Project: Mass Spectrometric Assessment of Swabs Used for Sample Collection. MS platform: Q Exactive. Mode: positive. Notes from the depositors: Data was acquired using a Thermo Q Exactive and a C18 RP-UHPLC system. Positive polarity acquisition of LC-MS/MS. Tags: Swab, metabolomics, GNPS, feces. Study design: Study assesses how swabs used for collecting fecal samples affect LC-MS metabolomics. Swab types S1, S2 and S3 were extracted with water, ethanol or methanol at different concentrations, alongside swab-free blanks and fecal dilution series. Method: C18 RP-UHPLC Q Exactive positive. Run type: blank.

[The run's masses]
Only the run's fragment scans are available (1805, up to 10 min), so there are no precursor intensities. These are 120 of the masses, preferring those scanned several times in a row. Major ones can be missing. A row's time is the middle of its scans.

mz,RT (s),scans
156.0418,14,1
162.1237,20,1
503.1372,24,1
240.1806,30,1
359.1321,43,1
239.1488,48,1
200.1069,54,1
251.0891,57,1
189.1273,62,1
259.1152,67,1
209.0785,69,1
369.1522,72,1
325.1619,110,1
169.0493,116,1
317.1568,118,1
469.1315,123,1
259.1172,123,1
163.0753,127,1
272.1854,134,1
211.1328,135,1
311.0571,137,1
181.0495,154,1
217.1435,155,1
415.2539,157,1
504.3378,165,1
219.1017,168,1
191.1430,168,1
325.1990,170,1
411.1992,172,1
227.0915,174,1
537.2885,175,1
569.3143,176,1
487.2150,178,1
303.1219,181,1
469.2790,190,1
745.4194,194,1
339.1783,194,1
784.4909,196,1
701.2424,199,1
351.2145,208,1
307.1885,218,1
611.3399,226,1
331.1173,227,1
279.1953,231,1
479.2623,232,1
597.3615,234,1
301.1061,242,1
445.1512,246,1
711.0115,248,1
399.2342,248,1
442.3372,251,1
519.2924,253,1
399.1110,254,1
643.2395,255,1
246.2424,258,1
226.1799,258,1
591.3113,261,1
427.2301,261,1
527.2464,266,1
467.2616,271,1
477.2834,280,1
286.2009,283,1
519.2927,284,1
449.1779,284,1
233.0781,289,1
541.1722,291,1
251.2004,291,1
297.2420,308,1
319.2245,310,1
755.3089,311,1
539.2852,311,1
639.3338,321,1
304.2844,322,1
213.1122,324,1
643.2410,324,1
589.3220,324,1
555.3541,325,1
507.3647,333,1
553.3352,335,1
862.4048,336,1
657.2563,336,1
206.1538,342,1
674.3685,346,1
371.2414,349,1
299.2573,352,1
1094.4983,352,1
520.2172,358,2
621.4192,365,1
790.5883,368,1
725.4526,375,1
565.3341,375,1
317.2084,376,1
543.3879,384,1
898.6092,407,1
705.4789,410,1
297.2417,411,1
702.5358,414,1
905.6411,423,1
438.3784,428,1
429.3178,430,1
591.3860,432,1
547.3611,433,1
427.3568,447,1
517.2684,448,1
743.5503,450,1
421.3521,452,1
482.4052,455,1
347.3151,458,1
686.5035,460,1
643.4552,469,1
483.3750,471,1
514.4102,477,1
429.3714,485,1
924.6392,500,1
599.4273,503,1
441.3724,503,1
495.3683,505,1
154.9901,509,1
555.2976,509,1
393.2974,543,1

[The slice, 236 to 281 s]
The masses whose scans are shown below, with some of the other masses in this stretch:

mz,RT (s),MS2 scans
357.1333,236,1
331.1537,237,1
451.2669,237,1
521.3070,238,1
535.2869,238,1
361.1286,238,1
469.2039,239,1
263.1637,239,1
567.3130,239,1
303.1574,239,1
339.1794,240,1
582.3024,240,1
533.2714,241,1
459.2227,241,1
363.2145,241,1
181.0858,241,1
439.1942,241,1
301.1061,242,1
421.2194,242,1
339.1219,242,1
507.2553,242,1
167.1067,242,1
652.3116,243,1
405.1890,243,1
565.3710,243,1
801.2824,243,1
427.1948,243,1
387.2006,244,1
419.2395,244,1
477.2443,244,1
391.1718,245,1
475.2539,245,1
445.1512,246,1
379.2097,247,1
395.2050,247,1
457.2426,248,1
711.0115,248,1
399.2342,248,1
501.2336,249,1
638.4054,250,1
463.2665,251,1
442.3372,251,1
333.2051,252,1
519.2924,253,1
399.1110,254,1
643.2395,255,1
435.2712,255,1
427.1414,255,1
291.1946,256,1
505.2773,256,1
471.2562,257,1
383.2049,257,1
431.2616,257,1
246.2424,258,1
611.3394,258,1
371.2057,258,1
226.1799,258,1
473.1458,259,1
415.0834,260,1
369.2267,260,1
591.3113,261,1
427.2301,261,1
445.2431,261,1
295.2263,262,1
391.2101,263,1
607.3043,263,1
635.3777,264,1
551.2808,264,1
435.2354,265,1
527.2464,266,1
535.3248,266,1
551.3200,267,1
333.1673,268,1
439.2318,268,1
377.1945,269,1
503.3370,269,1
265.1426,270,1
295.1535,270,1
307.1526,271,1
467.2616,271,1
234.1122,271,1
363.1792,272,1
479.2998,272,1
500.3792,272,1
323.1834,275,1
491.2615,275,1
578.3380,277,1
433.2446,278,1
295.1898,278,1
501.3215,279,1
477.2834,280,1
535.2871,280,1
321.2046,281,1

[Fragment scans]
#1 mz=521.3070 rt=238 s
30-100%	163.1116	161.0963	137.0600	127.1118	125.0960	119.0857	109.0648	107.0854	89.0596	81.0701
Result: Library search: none. Tentative formulas, best first: C24H45N2O10+ 0.30. Low-mass fragments fit 127.1118 C8H15O+, 119.0857 C9H11+, 109.0648 C7H9O+, 107.0854 C8H11+, 89.0596 C4H9O2+, 81.0701 C6H9+.

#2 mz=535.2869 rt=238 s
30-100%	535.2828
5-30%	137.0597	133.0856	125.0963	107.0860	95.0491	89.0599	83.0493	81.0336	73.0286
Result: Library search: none. Tentative formulas, best first: C29H43O9+ 0.21. Low-mass fragments fit 107.0860 C8H11+, 95.0491 C6H7O+, 89.0599 C4H9O2+, 83.0493 C5H7O+, 81.0336 C5H5O+, 73.0286 C3H5O2+.

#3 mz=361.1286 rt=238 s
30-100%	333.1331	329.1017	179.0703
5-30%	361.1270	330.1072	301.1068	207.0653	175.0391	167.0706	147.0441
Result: Ion C19H21O7+, likely [M+H]+ of C19H20O7; structure open. Confidence 0.74.
Annotated peaks: 147.0441 C9H7O2+; 167.0706 C9H11O3+; 175.0391 C10H7O3+; 179.0703 C10H11O3+; 207.0653 C11H11O4+; 301.1068 C17H17O5+ loss of C2H4O2; 329.1017 C18H17O6+ loss of CH4O; 333.1331 C18H21O6+ loss of CO; 361.1270 C19H21O7+ (precursor)

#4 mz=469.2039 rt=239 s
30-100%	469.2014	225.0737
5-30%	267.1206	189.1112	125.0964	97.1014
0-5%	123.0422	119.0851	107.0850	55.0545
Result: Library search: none. No formula scored well. Low-mass fragments fit 119.0851 C9H11+, 107.0850 C8H11+, 97.1014 C7H13+, 55.0545 C4H7+.

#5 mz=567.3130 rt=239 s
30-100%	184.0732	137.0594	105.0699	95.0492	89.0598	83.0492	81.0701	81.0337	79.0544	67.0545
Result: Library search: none. Tentative formulas, best first: C25H47N2O12+ 0.21. Low-mass fragments fit 105.0699 C8H9+, 95.0492 C6H7O+, 89.0598 C4H9O2+, 83.0492 C5H7O+, 81.0701 C6H9+, 81.0337 C5H5O+, 79.0544 C6H7+, 67.0545 C5H7+.

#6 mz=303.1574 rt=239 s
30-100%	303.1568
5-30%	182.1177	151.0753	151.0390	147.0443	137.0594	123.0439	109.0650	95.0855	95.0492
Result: Ion formula probably C16H24NaO4+. A better scan would help confirm this. Confidence 0.59.
Annotated peaks: 95.0492 C6H7O+; 95.0855 C7H11+; 109.0650 C7H9O+; 123.0439 C7H7O2+; 137.0594 C8H9O2+; 147.0443 C9H7O2+; 151.0390 C8H7O3+; 151.0753 C9H11O2+; 303.1568 C16H24NaO4+ (precursor)

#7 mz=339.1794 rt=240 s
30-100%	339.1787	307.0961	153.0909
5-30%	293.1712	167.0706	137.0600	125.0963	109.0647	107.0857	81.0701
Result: Ion C18H27O6+, likely [M+H]+ of C18H26O6; structure open. Confidence 0.84.
Annotated peaks: 81.0701 C6H9+; 107.0857 C8H11+; 109.0647 C7H9O+; 137.0600 C8H9O2+; 153.0909 C9H13O2+; 167.0706 C9H11O3+; 339.1787 C18H27O6+ (precursor)
Ranked candidates for C18H26O6 [M+H]+: 22% pinolidoxin, CC=CC=CC(=O)OC1CCC=CC(O)C(O)C(CCC)OC1=O; 8% CC1=C(C(C)(O)C(C)(O)C2=C(C)C(C)(C)OC2=O)C(=O)OC1(C)C; 70% something else

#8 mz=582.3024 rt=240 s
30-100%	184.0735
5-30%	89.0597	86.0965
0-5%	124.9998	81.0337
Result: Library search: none. Tentative formulas, best first: C31H45NNaO8+ 0.19. Low-mass fragments fit 89.0597 C4H9O2+, 86.0965 C5H12N+.

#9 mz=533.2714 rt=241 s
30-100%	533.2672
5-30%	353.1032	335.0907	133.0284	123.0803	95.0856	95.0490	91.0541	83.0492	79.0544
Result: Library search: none. Tentative formulas, best first: C29H41O9+ 0.11. Low-mass fragments fit 95.0856 C7H11+, 91.0541 C7H7+, 83.0492 C5H7O+, 79.0544 C6H7+.

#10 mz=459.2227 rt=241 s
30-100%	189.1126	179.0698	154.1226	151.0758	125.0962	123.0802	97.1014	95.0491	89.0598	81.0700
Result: Ion C22H35O10+, likely [M+H]+ of C22H34O10; structure open. Confidence 0.81.
Annotated peaks: 81.0700 C6H9+; 89.0598 C4H9O2+; 95.0491 C6H7O+; 97.1014 C7H13+; 151.0758 C9H11O2+; 179.0698 C10H11O3+; 189.1126 C9H17O4+

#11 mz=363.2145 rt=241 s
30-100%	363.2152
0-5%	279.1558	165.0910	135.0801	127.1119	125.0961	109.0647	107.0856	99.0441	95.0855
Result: Ion formula probably C21H31O5+. A better scan would help confirm this. Confidence 0.69.
Annotated peaks: 95.0855 C7H11+; 99.0441 C5H7O2+; 107.0856 C8H11+; 109.0647 C7H9O+; 127.1119 C8H15O+; 135.0801 C9H11O+; 165.0910 C10H13O2+; 363.2152 C21H31O5+ (precursor)

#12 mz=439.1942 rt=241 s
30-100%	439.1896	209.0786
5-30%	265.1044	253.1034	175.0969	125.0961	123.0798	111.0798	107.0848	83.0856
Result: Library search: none. Tentative formulas, best first: C20H32NaO9+ 0.12. Low-mass fragments fit 107.0848 C8H11+, 83.0856 C6H11+.

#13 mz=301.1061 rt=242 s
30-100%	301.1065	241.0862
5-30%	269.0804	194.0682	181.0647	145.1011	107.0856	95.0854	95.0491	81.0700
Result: Ion formula probably C17H17O5+. Confidence 0.59.
Annotated peaks: 81.0700 C6H9+; 95.0491 C6H7O+; 95.0854 C7H11+; 107.0856 C8H11+; 145.1011 C11H13+; 181.0647 C13H9O+; 241.0862 C15H13O3+ loss of C2H4O2; 269.0804 C16H13O4+ loss of CH4O; 301.1065 C17H17O5+ (precursor)

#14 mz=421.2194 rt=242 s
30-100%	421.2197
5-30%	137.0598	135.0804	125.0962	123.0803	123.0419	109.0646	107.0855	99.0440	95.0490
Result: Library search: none. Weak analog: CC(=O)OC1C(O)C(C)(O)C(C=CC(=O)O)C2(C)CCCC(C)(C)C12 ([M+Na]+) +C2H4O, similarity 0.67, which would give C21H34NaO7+. Tentative formulas, best first: C21H34NaO7+ 0.17. Low-mass fragments fit 135.0804 C9H11O+, 107.0855 C8H11+.

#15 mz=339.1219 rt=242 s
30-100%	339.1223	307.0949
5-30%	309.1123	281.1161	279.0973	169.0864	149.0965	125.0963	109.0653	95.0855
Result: Ion formula probably C20H19O5+. Confidence 0.86.
Annotated peaks: 95.0855 C7H11+; 109.0653 C7H9O+; 149.0965 C10H13O+; 169.0864 C9H13O3+; 281.1161 C18H17O3+ loss of C2H2O2; 309.1123 C19H17O4+ loss of CH2O; 339.1223 C20H19O5+ (precursor)

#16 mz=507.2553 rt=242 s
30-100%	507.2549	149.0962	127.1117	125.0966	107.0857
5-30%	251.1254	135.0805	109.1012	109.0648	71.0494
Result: Ion C25H40NaO9+, likely [M+Na]+ of C25H40O9; structure open. A better scan would help confirm this. Confidence 0.71.
Annotated peaks: 71.0494 C4H7O+; 107.0857 C8H11+; 109.0648 C7H9O+; 109.1012 C8H13+; 127.1117 C8H15O+; 135.0805 C9H11O+; 149.0962 C10H13O+; 251.1254 C12H20NaO4+; 507.2549 C25H40NaO9+ (precursor)

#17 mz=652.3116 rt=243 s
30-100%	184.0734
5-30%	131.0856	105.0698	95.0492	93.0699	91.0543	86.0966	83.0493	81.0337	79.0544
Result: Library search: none. Tentative formulas, best first: C36H46NO10+ 0.35. Low-mass fragments fit 131.0856 C10H11+, 105.0698 C8H9+, 95.0492 C6H7O+, 93.0699 C7H9+, 91.0543 C7H7+, 86.0966 C5H12N+, 83.0493 C5H7O+, 81.0337 C5H5O+, 79.0544 C6H7+.

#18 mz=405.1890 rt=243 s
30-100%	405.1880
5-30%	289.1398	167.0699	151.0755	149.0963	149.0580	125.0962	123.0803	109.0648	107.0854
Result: Ion formula probably C20H30NaO7+. Confidence 0.59.
Annotated peaks: 107.0854 C8H11+; 109.0648 C7H9O+; 149.0580 C7H10NaO2+; 149.0963 C10H13O+; 151.0755 C9H11O2+; 167.0699 C9H11O3+; 289.1398 C15H22NaO4+; 405.1880 C20H30NaO7+ (precursor)

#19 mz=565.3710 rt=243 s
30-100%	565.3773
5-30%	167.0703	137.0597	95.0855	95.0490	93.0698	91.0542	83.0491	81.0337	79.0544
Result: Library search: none. No formula scored well. Low-mass fragments fit 95.0855 C7H11+, 93.0698 C7H9+, 91.0542 C7H7+, 83.0491 C5H7O+, 81.0337 C5H5O+, 79.0544 C6H7+.

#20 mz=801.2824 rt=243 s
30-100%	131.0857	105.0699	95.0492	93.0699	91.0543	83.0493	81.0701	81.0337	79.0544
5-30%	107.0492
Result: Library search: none. No formula scored well. Low-mass fragments fit 131.0857 C10H11+, 107.0492 C7H7O+, 105.0699 C8H9+, 95.0492 C6H7O+, 93.0699 C7H9+, 91.0543 C7H7+, 83.0493 C5H7O+, 81.0701 C6H9+, 81.0337 C5H5O+, 79.0544 C6H7+.

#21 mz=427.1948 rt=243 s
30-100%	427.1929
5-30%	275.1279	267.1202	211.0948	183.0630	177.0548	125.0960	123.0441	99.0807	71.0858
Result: Ion formula probably C19H32NaO9+. A better scan would help confirm this. Confidence 0.64.
Annotated peaks: 71.0858 C5H11+; 99.0807 C6H11O+; 123.0441 C7H7O2+; 177.0548 C10H9O3+; 183.0630 C7H12NaO4+; 211.0948 C9H16NaO4+; 267.1202 C12H20NaO5+; 275.1279 C16H19O4+; 427.1929 C19H32NaO9+ (precursor)

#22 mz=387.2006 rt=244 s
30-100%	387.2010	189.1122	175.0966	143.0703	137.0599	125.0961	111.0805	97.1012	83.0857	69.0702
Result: Ion C19H31O8+, likely [M+H]+ of C19H30O8; structure open. Confidence 0.79.
Annotated peaks: 69.0702 C5H9+; 83.0857 C6H11+; 97.1012 C7H13+; 111.0805 C7H11O+; 137.0599 C8H9O2+; 143.0703 C7H11O3+; 175.0966 C8H15O4+; 189.1122 C9H17O4+; 387.2010 C19H31O8+ (precursor)

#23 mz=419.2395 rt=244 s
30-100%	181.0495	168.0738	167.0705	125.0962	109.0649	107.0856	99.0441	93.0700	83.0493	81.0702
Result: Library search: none. Tentative formulas, best first: C22H36NaO6+ 0.22. Low-mass fragments fit 109.0649 C7H9O+, 107.0856 C8H11+, 99.0441 C5H7O2+, 93.0700 C7H9+, 83.0493 C5H7O+, 81.0702 C6H9+.

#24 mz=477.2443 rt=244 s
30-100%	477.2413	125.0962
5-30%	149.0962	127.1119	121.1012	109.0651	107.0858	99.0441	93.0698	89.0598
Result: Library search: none. Tentative formulas, best first: C21H37N2O10+ 0.44; C22H41N2O5S2+ 0.08. Low-mass fragments fit 149.0962 C10H13O+, 127.1119 C8H15O+, 121.1012 C9H13+, 109.0651 C7H9O+, 107.0858 C8H11+, 99.0441 C5H7O2+, 93.0698 C7H9+, 89.0598 C4H9O2+.

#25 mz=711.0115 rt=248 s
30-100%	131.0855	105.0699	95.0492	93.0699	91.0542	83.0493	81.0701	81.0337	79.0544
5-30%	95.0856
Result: Ion formula probably C35H20BrO12+.

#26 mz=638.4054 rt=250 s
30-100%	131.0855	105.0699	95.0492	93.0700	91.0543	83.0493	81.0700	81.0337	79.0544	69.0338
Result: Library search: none. Tentative formulas, best first: C38H56NO7+ 0.53. If right, neutral C38H55NO7, [M+H]+. Under C38H56NO7+: fragment formulas: 131.0855 C10H11+, 105.0699 C8H9+, 95.0492 C6H7O+, 93.0700 C7H9+, 91.0543 C7H7+, 83.0493 C5H7O+, 81.0700 C6H9+, 81.0337 C5H5O+, 79.0544 C6H7+, 69.0338 C4H5O+.

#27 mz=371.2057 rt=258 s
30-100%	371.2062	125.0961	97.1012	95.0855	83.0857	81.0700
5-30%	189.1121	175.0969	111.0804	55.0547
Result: Composition C19H31O7+; not identified further. Another ion of the same compound would help confirm this. Confidence 0.96.
Annotated peaks: 55.0547 C4H7+; 81.0700 C6H9+; 83.0857 C6H11+; 95.0855 C7H11+; 97.1012 C7H13+; 111.0804 C7H11O+; 175.0969 C8H15O4+; 189.1121 C9H17O4+; 371.2062 C19H31O7+ (precursor)

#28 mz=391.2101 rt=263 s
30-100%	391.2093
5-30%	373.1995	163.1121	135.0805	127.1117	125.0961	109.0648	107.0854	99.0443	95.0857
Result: Composition C20H32NaO6+; not identified further. Confidence 0.99.
Annotated peaks: 95.0857 C7H11+; 99.0443 C5H7O2+; 107.0854 C8H11+; 109.0648 C7H9O+; 127.1117 C8H15O+; 135.0805 C9H11O+; 163.1121 C11H15O+; 373.1995 C20H30NaO5+ loss of H2O; 391.2093 C20H32NaO6+ (precursor)

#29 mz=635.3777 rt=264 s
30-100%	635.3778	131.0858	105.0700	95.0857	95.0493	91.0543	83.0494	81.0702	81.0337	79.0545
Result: Formula only (level 4): C35H54O10, [M+H]+.
Annotated peaks: 79.0545 C6H7+; 81.0337 C5H5O+; 81.0702 C6H9+; 83.0494 C5H7O+; 91.0543 C7H7+; 95.0493 C6H7O+; 95.0857 C7H11+; 105.0700 C8H9+; 131.0858 C10H11+; 635.3778 C35H55O10+ (precursor)

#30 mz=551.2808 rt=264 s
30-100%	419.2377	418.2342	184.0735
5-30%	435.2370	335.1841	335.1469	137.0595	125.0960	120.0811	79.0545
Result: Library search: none. No formula scored well. Low-mass fragments fit 120.0811 C8H10N+, 79.0545 C6H7+.

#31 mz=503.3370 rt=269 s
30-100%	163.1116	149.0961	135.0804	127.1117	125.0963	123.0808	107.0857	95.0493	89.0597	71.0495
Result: Ion formula probably C30H47O6+. Confidence 0.81.
Annotated peaks: 71.0495 C4H7O+; 95.0493 C6H7O+; 107.0857 C8H11+; 127.1117 C8H15O+; 135.0804 C9H11O+; 149.0961 C10H13O+; 163.1116 C11H15O+

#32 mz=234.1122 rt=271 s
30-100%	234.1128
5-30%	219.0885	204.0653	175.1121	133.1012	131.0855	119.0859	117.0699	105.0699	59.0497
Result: Ion C13H16NO3+, likely [M+H]+ of C13H15NO3; structure open. Confidence 0.84.
Annotated peaks: 59.0497 C3H7O+; 105.0699 C8H9+; 117.0699 C9H9+; 119.0859 C9H11+; 131.0855 C10H11+; 133.1012 C10H13+; 175.1121 C12H15O+ loss of CHNO2; 204.0653 C11H10NO3+ loss of C2H6; 219.0885 C12H13NO3+•; 234.1128 C13H16NO3+ (precursor)
Ranked candidates for C13H15NO3 [M+H]+: 5% 2-ethyl-5,8-dimethoxy-1H-quinolin-4-one, CCc1cc(=O)c2c(OC)ccc(OC)c2[nH]1; 5% 2-ethyl-5,7-dimethoxy-1H-quinolin-4-one, CCc1cc(=O)c2c(OC)cc(OC)cc2[nH]1; 3% 5,8-dimethoxy-2,3-dimethyl-1H-quinolin-4-one, COc1ccc(OC)c2c(=O)c(C)c(C)[nH]c12; 87% something else

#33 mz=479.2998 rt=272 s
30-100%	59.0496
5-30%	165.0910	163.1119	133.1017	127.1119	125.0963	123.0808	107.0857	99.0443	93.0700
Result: Composition C27H43O7+; not identified further. Confidence 0.93.
Annotated peaks: 59.0496 C3H7O+; 93.0700 C7H9+; 99.0443 C5H7O2+; 107.0857 C8H11+; 127.1119 C8H15O+; 133.1017 C10H13+; 163.1119 C11H15O+; 165.0910 C10H13O2+

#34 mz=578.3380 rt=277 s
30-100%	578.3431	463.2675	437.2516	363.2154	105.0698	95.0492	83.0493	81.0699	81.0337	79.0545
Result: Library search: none. No formula scored well. Low-mass fragments fit 105.0698 C8H9+, 95.0492 C6H7O+, 83.0493 C5H7O+, 81.0699 C6H9+, 81.0337 C5H5O+, 79.0545 C6H7+.

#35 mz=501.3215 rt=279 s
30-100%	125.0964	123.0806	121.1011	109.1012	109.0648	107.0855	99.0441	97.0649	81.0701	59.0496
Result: Ion formula probably C30H45O6+. Confidence 0.86.
Annotated peaks: 59.0496 C3H7O+; 81.0701 C6H9+; 97.0649 C6H9O+; 99.0441 C5H7O2+; 107.0855 C8H11+; 109.0648 C7H9O+; 109.1012 C8H13+; 121.1011 C9H13+

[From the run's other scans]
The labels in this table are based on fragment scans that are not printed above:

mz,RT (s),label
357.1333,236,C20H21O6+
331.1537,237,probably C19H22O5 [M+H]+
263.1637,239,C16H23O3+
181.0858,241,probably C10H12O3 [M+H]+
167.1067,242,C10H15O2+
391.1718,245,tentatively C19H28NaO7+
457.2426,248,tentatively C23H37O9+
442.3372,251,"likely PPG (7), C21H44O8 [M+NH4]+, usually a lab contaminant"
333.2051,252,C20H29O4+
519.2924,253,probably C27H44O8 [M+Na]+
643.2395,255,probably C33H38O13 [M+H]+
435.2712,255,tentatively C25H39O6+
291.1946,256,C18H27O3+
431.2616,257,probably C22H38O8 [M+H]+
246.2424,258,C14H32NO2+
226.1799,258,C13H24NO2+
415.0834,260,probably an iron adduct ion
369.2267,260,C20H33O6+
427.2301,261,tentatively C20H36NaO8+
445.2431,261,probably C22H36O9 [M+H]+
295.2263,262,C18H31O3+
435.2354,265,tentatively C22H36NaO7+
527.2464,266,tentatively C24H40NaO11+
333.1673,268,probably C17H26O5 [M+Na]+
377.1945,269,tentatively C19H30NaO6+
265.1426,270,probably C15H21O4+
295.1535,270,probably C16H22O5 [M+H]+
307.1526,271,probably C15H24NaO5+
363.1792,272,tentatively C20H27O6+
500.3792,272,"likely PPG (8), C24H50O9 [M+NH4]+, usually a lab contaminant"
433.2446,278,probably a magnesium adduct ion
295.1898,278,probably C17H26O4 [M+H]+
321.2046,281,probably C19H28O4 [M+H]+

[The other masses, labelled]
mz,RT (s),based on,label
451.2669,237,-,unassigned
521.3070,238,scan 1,unassigned
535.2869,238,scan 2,unassigned
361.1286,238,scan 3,probably C19H20O7 [M+H]+
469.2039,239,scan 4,unassigned
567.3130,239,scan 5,unassigned
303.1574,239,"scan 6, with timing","tentatively C16H24NaO4+, though it may just be [M+H-2H2O]+ of the molecule that gives 339.1794 (C18H26O6)"
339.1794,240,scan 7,probably C18H26O6 [M+H]+
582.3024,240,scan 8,unassigned
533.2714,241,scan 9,unassigned
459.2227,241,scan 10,probably C22H34O10 [M+H]+
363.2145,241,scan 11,tentatively C21H31O5+
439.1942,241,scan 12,unassigned
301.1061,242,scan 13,tentatively C17H17O5+
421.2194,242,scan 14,unassigned
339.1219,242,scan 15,tentatively C20H19O5+
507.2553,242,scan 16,probably C25H40O9 [M+Na]+
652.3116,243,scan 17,unassigned
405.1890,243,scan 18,tentatively C20H30NaO7+
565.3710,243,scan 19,unassigned
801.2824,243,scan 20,unassigned
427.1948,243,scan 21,tentatively C19H32NaO9+
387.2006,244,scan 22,probably C19H30O8 [M+H]+
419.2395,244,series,"likely a PEG-type polymer or detergent, in a series 44.026 Da apart in neutral mass"
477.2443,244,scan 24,unassigned
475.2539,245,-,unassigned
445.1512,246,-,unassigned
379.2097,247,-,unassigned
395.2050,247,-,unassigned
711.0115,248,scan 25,tentatively C35H20BrO12+
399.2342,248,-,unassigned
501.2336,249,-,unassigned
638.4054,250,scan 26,unassigned
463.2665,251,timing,"probably [M+K]+ of the molecule that gives 442.3372 (likely PPG (7)), usually a lab contaminant"
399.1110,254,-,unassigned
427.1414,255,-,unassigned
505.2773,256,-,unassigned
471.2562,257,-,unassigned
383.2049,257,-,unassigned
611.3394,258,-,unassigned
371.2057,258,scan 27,probably C19H31O7+
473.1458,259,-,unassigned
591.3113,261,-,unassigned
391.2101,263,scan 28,C20H32NaO6+
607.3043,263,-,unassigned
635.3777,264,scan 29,probably C35H54O10 [M+H]+
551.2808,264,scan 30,unassigned
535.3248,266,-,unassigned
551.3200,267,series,"likely a PEG-type polymer or detergent, in a series 44.026 Da apart in neutral mass"
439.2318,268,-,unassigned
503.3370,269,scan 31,tentatively C30H47O6+
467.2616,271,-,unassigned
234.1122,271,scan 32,probably C13H15NO3 [M+H]+
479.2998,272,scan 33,C27H43O7+
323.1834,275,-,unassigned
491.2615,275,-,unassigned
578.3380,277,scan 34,unassigned
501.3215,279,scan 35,tentatively C30H45O6+
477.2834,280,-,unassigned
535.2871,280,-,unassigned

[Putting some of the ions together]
- At 251 s, 2 masses probably come from one molecule, likely PPG (7) (C21H44O8), usually a lab contaminant: 442.3372 [M+NH4]+ and 463.2665 [M+K]+.